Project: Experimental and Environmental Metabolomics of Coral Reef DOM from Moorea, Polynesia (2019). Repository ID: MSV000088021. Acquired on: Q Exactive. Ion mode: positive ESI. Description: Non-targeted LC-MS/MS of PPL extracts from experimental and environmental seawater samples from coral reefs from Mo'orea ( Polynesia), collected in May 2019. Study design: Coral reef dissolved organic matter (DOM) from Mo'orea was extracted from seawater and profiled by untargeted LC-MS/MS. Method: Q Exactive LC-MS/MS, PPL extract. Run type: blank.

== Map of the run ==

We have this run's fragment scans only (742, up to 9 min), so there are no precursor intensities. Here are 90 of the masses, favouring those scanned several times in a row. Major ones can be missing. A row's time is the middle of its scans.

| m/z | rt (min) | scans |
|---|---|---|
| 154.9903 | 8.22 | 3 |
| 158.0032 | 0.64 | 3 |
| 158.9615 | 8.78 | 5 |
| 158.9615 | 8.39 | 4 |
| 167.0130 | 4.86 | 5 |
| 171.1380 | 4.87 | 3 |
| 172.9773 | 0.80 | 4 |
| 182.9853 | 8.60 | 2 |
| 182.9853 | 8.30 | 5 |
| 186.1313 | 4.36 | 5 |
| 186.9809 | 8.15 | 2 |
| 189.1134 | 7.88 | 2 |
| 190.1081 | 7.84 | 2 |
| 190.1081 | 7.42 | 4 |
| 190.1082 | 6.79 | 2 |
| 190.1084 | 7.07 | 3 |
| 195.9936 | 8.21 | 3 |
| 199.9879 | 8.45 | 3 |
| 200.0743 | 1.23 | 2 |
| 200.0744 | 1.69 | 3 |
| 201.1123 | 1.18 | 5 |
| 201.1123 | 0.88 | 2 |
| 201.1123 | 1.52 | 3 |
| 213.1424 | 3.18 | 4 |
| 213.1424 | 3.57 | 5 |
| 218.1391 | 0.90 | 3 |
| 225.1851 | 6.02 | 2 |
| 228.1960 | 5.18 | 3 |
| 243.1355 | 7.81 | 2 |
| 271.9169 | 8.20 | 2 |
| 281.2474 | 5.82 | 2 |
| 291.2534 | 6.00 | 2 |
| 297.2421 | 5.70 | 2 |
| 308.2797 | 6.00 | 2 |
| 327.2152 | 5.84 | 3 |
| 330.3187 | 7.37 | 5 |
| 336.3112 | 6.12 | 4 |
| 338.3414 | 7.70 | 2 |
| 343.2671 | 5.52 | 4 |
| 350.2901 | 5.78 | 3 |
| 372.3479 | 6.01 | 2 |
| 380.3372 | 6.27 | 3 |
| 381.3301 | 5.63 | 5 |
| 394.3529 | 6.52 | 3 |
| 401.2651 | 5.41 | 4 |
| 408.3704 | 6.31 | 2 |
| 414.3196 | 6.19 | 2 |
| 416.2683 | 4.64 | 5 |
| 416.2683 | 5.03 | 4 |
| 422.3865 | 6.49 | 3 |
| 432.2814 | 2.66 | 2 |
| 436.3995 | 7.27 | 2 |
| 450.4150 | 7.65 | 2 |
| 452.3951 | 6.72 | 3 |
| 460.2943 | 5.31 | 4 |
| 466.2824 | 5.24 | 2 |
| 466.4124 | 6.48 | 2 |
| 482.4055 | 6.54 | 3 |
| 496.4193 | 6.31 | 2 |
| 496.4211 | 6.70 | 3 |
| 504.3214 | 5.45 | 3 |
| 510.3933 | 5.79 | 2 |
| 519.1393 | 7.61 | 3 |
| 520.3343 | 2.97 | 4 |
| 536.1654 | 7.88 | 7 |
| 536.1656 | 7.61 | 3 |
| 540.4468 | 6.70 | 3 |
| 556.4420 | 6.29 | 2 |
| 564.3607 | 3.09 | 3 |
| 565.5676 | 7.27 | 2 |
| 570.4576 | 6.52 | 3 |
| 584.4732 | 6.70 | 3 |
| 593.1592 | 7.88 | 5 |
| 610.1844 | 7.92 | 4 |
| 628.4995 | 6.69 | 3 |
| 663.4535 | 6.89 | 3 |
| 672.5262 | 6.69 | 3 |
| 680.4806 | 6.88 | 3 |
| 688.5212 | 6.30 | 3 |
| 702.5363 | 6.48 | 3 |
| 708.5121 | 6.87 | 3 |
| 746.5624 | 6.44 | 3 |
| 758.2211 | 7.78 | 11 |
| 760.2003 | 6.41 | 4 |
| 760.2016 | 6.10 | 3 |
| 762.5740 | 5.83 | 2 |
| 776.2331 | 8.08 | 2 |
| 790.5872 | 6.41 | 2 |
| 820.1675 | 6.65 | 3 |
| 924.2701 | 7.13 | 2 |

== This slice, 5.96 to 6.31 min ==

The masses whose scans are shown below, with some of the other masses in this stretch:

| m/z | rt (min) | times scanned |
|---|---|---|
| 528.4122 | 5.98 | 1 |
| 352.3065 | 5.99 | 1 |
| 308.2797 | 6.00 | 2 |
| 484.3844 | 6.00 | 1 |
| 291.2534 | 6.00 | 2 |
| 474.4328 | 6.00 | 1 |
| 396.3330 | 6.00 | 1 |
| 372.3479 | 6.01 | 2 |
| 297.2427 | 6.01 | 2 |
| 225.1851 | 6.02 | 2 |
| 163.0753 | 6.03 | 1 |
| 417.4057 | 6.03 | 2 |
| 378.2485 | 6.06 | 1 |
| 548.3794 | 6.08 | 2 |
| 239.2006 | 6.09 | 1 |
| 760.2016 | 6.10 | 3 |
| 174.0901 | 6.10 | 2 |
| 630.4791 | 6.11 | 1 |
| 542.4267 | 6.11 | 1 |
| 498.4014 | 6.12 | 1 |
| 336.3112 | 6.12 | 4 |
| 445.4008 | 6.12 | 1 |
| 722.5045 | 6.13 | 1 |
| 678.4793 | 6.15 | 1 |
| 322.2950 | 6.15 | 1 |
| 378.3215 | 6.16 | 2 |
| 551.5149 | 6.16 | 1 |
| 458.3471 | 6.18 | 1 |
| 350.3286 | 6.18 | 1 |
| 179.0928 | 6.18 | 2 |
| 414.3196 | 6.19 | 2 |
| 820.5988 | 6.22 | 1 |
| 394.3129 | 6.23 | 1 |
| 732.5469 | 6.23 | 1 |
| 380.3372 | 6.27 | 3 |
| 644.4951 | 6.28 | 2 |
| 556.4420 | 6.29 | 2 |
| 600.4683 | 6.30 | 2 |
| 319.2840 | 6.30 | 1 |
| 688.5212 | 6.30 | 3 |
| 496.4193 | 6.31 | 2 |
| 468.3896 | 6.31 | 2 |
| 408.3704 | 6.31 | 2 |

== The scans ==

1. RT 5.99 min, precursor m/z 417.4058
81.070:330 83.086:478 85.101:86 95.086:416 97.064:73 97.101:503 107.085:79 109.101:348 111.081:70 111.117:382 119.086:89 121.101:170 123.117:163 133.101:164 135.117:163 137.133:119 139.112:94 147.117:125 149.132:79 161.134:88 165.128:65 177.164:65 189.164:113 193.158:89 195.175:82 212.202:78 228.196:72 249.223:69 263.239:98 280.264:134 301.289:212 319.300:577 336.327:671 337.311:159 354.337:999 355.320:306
Fragments with one fitting formula: 161.134 C12H17+, 149.132 C11H17+, 147.117 C11H15+, 137.133 C10H17+, 135.117 C10H15+, 123.117 C9H15+, 121.101 C9H13+, 119.086 C9H11+, 111.117 C8H15+, 109.101 C8H13+, 107.085 C8H11+, 97.101 C7H13+, 95.086 C7H11+, 85.101 C6H13+, 83.086 C6H11+, 81.070 C6H9+.

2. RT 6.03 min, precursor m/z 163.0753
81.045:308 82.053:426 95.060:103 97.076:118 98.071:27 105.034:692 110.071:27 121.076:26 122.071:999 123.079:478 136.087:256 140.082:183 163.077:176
Composition C10H11O2+; not identified further.

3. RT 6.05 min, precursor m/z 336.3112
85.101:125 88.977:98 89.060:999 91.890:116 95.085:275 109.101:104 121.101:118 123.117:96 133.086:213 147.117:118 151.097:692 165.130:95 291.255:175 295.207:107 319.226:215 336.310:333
Tentatively Triethylene Glycol Monododecyl Ether, CCCCCCCCCCCCOCCOCCOCCO or a related isomer (C18H38O4, [M+NH4]+). (p = 0.52). Likely class: Organooxygen compounds.
Peak assignments:
  m/z 336.310 C18H42NO4+ (precursor)
  m/z 291.255 C16H35O4+ (loss of C2H7N)
  m/z 151.097 C6H15O4+ (loss of C12H27N)
  m/z 147.117 C11H15+
  m/z 123.117 C9H15+
  m/z 121.101 C9H13+
  m/z 109.101 C8H13+
  m/z 95.085 C7H11+
  m/z 85.101 C6H13+

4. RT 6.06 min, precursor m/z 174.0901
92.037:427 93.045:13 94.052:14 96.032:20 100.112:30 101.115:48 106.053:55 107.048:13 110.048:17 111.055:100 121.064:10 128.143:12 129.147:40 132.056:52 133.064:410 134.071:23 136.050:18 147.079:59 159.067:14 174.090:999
Mass differences fit HCN to 147.079. Fragments with one fitting formula: 100.112 C6H14N+.

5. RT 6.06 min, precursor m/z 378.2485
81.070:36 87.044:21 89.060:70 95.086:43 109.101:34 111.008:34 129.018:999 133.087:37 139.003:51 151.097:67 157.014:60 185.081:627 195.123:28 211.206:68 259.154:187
Tentatively Tributyl citrate, CCCCOC(=O)CC(O)(CC(=O)OCCCC)C(=O)OCCCC (C18H32O7, [M+NH4]+). (p = 0.69).
Peak assignments:
  m/z 259.154 C13H23O5+ (loss of C5H13NO2)
  m/z 211.206 C14H27O+ (loss of C4H9NO6)
  m/z 185.081 C9H13O4+
  m/z 157.014 C6H5O5+
  m/z 151.097 C6H15O4+
  m/z 129.018 C5H5O4+
  m/z 95.086 C7H11+
  m/z 89.060 C4H9O2+
Candidates for C18H32O7 [M+NH4]+, with the chance of each:
  Tributyl citrate, CCCCOC(=O)CC(O)(CC(=O)OCCCC)C(=O)OCCCC 0.69
  tris(2-methylpropyl) 2-hydroxypropane-1,2,3-tricarboxylate, CC(C)COC(=O)CC(O)(CC(=O)OCC(C)C)C(=O)OCC(C)C 0.05
  dibutyl 2-(1-butylperoxyethenyl)-2-hydroxybutanedioate, C=C(OOCCCC)C(O)(CC(=O)OCCCC)C(=O)OCCCC 0.03
  none of these 0.23

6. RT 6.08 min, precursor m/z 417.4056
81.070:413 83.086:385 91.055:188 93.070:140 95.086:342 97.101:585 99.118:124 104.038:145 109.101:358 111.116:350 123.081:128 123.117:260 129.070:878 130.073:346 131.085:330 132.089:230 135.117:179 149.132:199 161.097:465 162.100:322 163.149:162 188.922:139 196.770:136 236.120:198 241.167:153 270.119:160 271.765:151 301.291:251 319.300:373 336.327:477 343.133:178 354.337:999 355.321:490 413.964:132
Fragments with one fitting formula: 163.149 C12H19+, 149.132 C11H17+, 135.117 C10H15+, 131.085 C10H11+, 129.070 C10H9+, 123.117 C9H15+, 111.116 C8H15+, 109.101 C8H13+, 99.118 C7H15+, 97.101 C7H13+, 95.086 C7H11+, 93.070 C7H9+, 91.055 C7H7+, 83.086 C6H11+, 81.070 C6H9+. Often a marker: 91.055 (benzyl or tropylium); isomers are possible.

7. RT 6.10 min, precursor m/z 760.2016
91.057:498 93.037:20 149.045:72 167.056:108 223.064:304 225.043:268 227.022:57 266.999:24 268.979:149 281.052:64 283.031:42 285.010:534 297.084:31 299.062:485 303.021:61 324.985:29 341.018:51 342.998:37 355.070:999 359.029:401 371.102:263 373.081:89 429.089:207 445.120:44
Likely siloxane background ion. (p = 0.95)

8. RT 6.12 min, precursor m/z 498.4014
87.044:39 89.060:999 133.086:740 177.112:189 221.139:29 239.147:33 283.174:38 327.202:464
Tentatively CCCCCCCCCCCOCCOCCOCCOCCOCCOCCOCCO or a related isomer (C25H52O8, [M+NH4]+). (p = 0.54). Likely class: Organooxygen compounds.
Peak assignments:
  m/z 327.202 C14H31O8+ (loss of C11H25N)
  m/z 177.112 C8H17O4+
  m/z 89.060 C4H9O2+

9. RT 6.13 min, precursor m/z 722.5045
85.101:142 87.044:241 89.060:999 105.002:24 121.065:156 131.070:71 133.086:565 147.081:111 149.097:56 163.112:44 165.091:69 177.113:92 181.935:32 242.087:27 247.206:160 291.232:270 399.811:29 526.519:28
Tentatively CCCCCCCCCc1ccc(OCCOCCOCCOCCOCCOCCOCCOCCOCCOCCOCCO)cc1 or a related isomer (C37H68O12, [M+NH4]+). (p = 0.52).
Peak assignments:
  m/z 291.232 C19H31O2+
  m/z 247.206 C17H27O+
  m/z 177.113 C8H17O4+
  m/z 165.091 C10H13O2+
  m/z 163.112 C11H15O+
  m/z 149.097 C10H13O+
  m/z 147.081 C10H11O+
  m/z 131.070 C6H11O3+
  m/z 121.065 C8H9O+
  m/z 89.060 C4H9O2+
  m/z 87.044 C4H7O2+
  m/z 85.101 C6H13+
Candidates for C37H68O12 [M+NH4]+, with the chance of each:
  CCCCCCCCCc1ccc(OCCOCCOCCOCCOCCOCCOCCOCCOCCOCCOCCO)cc1 0.37
  CCCCCCC(C)(C)c1ccc(OCCOCCOCCOCCOCCOCCOCCOCCOCCOCCOCCO)cc1 0.11
  CCC(C)CCC(CC)c1ccc(OCCOCCOCCOCCOCCOCCOCCOCCOCCOCCOCCO)cc1 0.06
  none of these 0.46

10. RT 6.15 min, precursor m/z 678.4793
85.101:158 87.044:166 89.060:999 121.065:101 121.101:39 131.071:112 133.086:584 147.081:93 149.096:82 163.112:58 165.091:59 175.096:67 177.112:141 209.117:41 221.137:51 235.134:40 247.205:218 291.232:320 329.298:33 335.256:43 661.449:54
Tentatively CCCCCCCCCc1ccc(OCCOCCOCCOCCOCCOCCOCCOCCOCCOCCO)cc1 or a related isomer (C35H64O11, [M+NH4]+). (p = 0.52). Likely class: Phenol ethers.
Peak assignments:
  m/z 661.449 C35H65O11+ (loss of NH3)
  m/z 291.232 C19H31O2+
  m/z 247.205 C17H27O+
  m/z 235.134 C14H19O3+
  m/z 221.137 C10H21O5+
  m/z 209.117 C12H17O3+
  m/z 177.112 C8H17O4+
  m/z 175.096 C8H15O4+
  m/z 165.091 C10H13O2+
  m/z 163.112 C11H15O+
  m/z 149.096 C10H13O+
  m/z 147.081 C10H11O+
  m/z 131.071 C6H11O3+
  m/z 121.065 C8H9O+
  m/z 89.060 C4H9O2+
  m/z 87.044 C4H7O2+
  m/z 85.101 C6H13+
Candidates for C35H64O11 [M+NH4]+, with the chance of each:
  CCCCCCCCCc1ccc(OCCOCCOCCOCCOCCOCCOCCOCCOCCOCCO)cc1 0.18
  CCCCCCC(C)(C)c1ccc(OCCOCCOCCOCCOCCOCCOCCOCCOCCOCCO)cc1 0.14
  CC(C)CC(C)CC(C)c1ccc(OCCOCCOCCOCCOCCOCCOCCOCCOCCOCCO)cc1 0.06
  none of these 0.62

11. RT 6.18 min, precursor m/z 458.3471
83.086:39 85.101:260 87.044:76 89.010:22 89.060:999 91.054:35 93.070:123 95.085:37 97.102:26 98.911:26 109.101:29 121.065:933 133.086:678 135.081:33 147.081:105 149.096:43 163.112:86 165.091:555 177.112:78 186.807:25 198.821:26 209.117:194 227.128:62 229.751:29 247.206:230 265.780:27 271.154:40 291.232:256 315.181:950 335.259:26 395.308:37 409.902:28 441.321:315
Likely formula C25H44O6 ([M+NH4]+, ion C25H48NO6+). (p = 1.00).
Peak assignments:
  m/z 441.321 C25H45O6+ (loss of NH3)
  m/z 315.181 C16H27O6+ (loss of C9H21N)
  m/z 247.206 C17H27O+
  m/z 227.128 C12H19O4+
  m/z 209.117 C12H17O3+
  m/z 165.091 C10H13O2+
  m/z 163.112 C11H15O+
  m/z 149.096 C10H13O+
  m/z 147.081 C10H11O+
  m/z 121.065 C8H9O+
  m/z 93.070 C7H9+
  m/z 87.044 C4H7O2+
  m/z 85.101 C6H13+
Candidates for C25H44O6 [M+NH4]+, with the chance of each:
  CCCCCCC(C)(C)c1ccc(OCCOCCOCCOCCOCCO)cc1 0.28
  CCCCCCCCCc1ccc(OCCOCCOCCOCCOCCO)cc1 0.14
  none of these 0.58

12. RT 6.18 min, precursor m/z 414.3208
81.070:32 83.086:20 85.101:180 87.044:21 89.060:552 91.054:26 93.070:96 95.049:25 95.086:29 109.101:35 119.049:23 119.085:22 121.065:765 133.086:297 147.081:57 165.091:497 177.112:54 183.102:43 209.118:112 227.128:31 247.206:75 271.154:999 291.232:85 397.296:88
Likely formula C23H40O5 ([M+NH4]+, ion C23H44NO5+). (p = 1.00).
Peak assignments:
  m/z 397.296 C23H41O5+ (loss of NH3)
  m/z 271.154 C14H23O5+ (loss of C9H21N)
  m/z 209.118 C12H17O3+
  m/z 183.102 C10H15O3+
  m/z 165.091 C10H13O2+
  m/z 147.081 C10H11O+
  m/z 121.065 C8H9O+
  m/z 93.070 C7H9+
  m/z 85.101 C6H13+

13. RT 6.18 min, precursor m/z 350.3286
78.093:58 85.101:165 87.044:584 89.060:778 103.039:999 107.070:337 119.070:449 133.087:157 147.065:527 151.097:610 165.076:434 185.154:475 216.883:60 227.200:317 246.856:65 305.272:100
Tentatively 2-[2-(2-tridecoxyethoxy)ethoxy]ethanol, CCCCCCCCCCCCCOCCOCCOCCO or a related isomer (C19H40O4, [M+NH4]+). (p = 0.51).
Peak assignments:
  m/z 185.154 C11H21O2+
  m/z 151.097 C6H15O4+ (loss of C13H29N)
  m/z 119.070 C5H11O3+
  m/z 107.070 C4H11O3+
  m/z 103.039 C4H7O3+
  m/z 87.044 C4H7O2+
  m/z 85.101 C6H13+
Candidates for C19H40O4 [M+NH4]+, with the chance of each:
  2-[2-(2-tridecoxyethoxy)ethoxy]ethanol, CCCCCCCCCCCCCOCCOCCOCCO 0.36
  none of these 0.64

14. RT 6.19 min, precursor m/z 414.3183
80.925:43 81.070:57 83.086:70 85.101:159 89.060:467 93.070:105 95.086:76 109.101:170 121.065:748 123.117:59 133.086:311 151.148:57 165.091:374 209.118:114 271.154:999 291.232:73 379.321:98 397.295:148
Likely formula C23H40O5 ([M+NH4]+, ion C23H44NO5+). (p = 0.97).
Peak assignments:
  m/z 397.295 C23H41O5+ (loss of NH3)
  m/z 271.154 C14H23O5+ (loss of C9H21N)
  m/z 209.118 C12H17O3+
  m/z 165.091 C10H13O2+
  m/z 151.148 C11H19+
  m/z 123.117 C9H15+
  m/z 121.065 C8H9O+
  m/z 109.101 C8H13+
  m/z 95.086 C7H11+
  m/z 93.070 C7H9+
  m/z 85.101 C6H13+
  m/z 83.086 C6H11+
  m/z 81.070 C6H9+

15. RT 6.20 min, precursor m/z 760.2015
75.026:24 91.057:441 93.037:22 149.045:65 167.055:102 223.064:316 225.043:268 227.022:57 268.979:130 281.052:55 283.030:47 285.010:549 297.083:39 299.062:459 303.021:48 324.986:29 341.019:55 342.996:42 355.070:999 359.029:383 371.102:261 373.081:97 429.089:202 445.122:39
Likely siloxane background ion. (p = 0.95)

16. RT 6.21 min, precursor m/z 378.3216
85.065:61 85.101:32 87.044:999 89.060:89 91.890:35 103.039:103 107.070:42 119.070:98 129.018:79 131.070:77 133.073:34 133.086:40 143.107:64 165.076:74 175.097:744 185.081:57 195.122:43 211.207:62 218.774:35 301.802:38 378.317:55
Likely formula C20H40O5 ([M+NH4]+, ion C20H44NO5+). A better scan would help confirm this. (p = 0.81).
Peak assignments:
  m/z 195.122 C8H19O5+ (loss of C12H25N)
  m/z 175.097 C8H15O4+
  m/z 165.076 C6H13O5+
  m/z 143.107 C8H15O2+
  m/z 131.070 C6H11O3+
  m/z 119.070 C5H11O3+
  m/z 107.070 C4H11O3+
  m/z 103.039 C4H7O3+
  m/z 87.044 C4H7O2+
  m/z 85.065 C5H9O+

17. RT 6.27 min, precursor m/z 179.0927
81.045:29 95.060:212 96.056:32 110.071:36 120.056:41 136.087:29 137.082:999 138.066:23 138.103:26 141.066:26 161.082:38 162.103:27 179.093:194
Likely formula C8H10N4O ([M+H]+, ion C8H11N4O+). (p = 0.89).
Peak assignments:
  m/z 179.093 C8H11N4O+ (precursor)
  m/z 137.082 C6H9N4+ (loss of C2H2O)
  m/z 120.056 C6H6N3+ (loss of C2H5NO)
  m/z 95.060 C5H7N2+ (loss of C3H4N2O)

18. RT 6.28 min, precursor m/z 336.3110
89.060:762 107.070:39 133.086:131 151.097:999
Likely Triethylene Glycol Monododecyl Ether, CCCCCCCCCCCCOCCOCCOCCO or a close isomer (C18H38O4, [M+NH4]+). (p = 0.78). Likely class: Organooxygen compounds.
Peak assignments:
  m/z 151.097 C6H15O4+ (loss of C12H27N)

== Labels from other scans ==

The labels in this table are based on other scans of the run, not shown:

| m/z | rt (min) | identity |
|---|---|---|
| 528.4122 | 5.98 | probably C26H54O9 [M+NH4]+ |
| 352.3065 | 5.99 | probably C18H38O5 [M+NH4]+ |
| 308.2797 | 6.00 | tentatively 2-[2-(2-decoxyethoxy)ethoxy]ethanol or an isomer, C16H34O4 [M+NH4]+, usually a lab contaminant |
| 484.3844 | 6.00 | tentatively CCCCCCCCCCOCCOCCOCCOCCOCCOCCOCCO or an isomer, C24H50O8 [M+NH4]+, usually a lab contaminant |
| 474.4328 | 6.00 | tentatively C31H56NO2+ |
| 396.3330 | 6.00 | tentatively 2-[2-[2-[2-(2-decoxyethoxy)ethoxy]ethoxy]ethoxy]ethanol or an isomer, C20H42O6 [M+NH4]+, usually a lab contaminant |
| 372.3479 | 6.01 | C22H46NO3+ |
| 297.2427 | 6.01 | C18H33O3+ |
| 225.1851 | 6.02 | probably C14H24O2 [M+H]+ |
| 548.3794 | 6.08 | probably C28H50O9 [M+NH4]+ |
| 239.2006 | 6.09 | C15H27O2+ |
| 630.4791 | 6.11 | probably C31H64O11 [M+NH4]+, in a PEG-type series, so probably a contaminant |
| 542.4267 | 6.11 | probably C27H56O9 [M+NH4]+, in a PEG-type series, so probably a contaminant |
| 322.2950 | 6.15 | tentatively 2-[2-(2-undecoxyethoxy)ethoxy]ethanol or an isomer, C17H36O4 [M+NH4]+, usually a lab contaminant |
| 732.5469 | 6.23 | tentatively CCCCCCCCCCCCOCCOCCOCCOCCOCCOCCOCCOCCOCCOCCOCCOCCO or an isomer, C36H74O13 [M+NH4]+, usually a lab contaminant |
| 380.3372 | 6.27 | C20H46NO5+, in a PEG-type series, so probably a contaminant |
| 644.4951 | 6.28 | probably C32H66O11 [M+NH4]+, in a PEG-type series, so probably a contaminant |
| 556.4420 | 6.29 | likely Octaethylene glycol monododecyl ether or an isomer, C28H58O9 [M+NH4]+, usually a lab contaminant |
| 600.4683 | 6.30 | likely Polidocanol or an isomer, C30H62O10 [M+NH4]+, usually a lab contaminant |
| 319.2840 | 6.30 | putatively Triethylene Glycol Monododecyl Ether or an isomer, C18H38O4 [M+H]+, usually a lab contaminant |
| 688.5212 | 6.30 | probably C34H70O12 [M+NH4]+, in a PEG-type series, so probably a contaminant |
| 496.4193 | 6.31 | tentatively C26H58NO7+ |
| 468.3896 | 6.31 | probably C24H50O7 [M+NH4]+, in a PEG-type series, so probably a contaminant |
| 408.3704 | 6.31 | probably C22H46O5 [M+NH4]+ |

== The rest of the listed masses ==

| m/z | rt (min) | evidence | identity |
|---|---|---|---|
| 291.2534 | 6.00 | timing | probably [M+H]+ of the molecule that gives 308.2797 (tentatively 2-[2-(2-decoxyethoxy)ethoxy]ethanol or an isomer), usually a lab contaminant |
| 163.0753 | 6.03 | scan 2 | probably C10H11O2+ |
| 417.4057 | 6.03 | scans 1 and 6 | not assigned |
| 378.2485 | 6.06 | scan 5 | tentatively Tributyl citrate, C18H32O7 [M+NH4]+, usually a lab contaminant |
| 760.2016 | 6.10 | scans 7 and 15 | probably a siloxane background ion |
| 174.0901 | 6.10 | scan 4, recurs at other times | not assigned (perhaps background, or a peak's tail) |
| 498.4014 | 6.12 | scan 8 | tentatively CCCCCCCCCCCOCCOCCOCCOCCOCCOCCOCCO or an isomer, C25H52O8 [M+NH4]+, usually a lab contaminant |
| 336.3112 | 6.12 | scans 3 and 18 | likely Triethylene Glycol Monododecyl Ether or an isomer, C18H38O4 [M+NH4]+, usually a lab contaminant |
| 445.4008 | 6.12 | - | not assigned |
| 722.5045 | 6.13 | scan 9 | tentatively CCCCCCCCCc1ccc(OCCOCCOCCOCCOCCOCCOCCOCCOCCOCCOCCO)cc1 or an isomer, C37H68O12 [M+NH4]+, usually a lab contaminant |
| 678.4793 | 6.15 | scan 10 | tentatively CCCCCCCCCc1ccc(OCCOCCOCCOCCOCCOCCOCCOCCOCCOCCO)cc1 or an isomer, C35H64O11 [M+NH4]+, usually a lab contaminant |
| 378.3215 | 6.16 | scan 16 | probably C20H40O5 [M+NH4]+ |
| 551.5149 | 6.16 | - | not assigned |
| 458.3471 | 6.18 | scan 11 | probably C25H44O6 [M+NH4]+ |
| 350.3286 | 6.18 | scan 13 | tentatively 2-[2-(2-tridecoxyethoxy)ethoxy]ethanol or an isomer, C19H40O4 [M+NH4]+, usually a lab contaminant |
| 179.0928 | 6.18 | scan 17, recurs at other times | probably C8H10N4O [M+H]+ (perhaps background, or a peak's tail) |
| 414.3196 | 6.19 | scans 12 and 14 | probably C23H40O5 [M+NH4]+ |
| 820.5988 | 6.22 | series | probably an ethoxylated polymer, in a series 44.026 Da apart in neutral mass |
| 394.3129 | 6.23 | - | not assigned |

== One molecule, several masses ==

- At 6.00 min, 2 masses probably come from one molecule, tentatively 2-[2-(2-decoxyethoxy)ethoxy]ethanol or an isomer (C16H34O4), usually a lab contaminant: 308.2797 [M+NH4]+ and 291.2534 [M+H]+.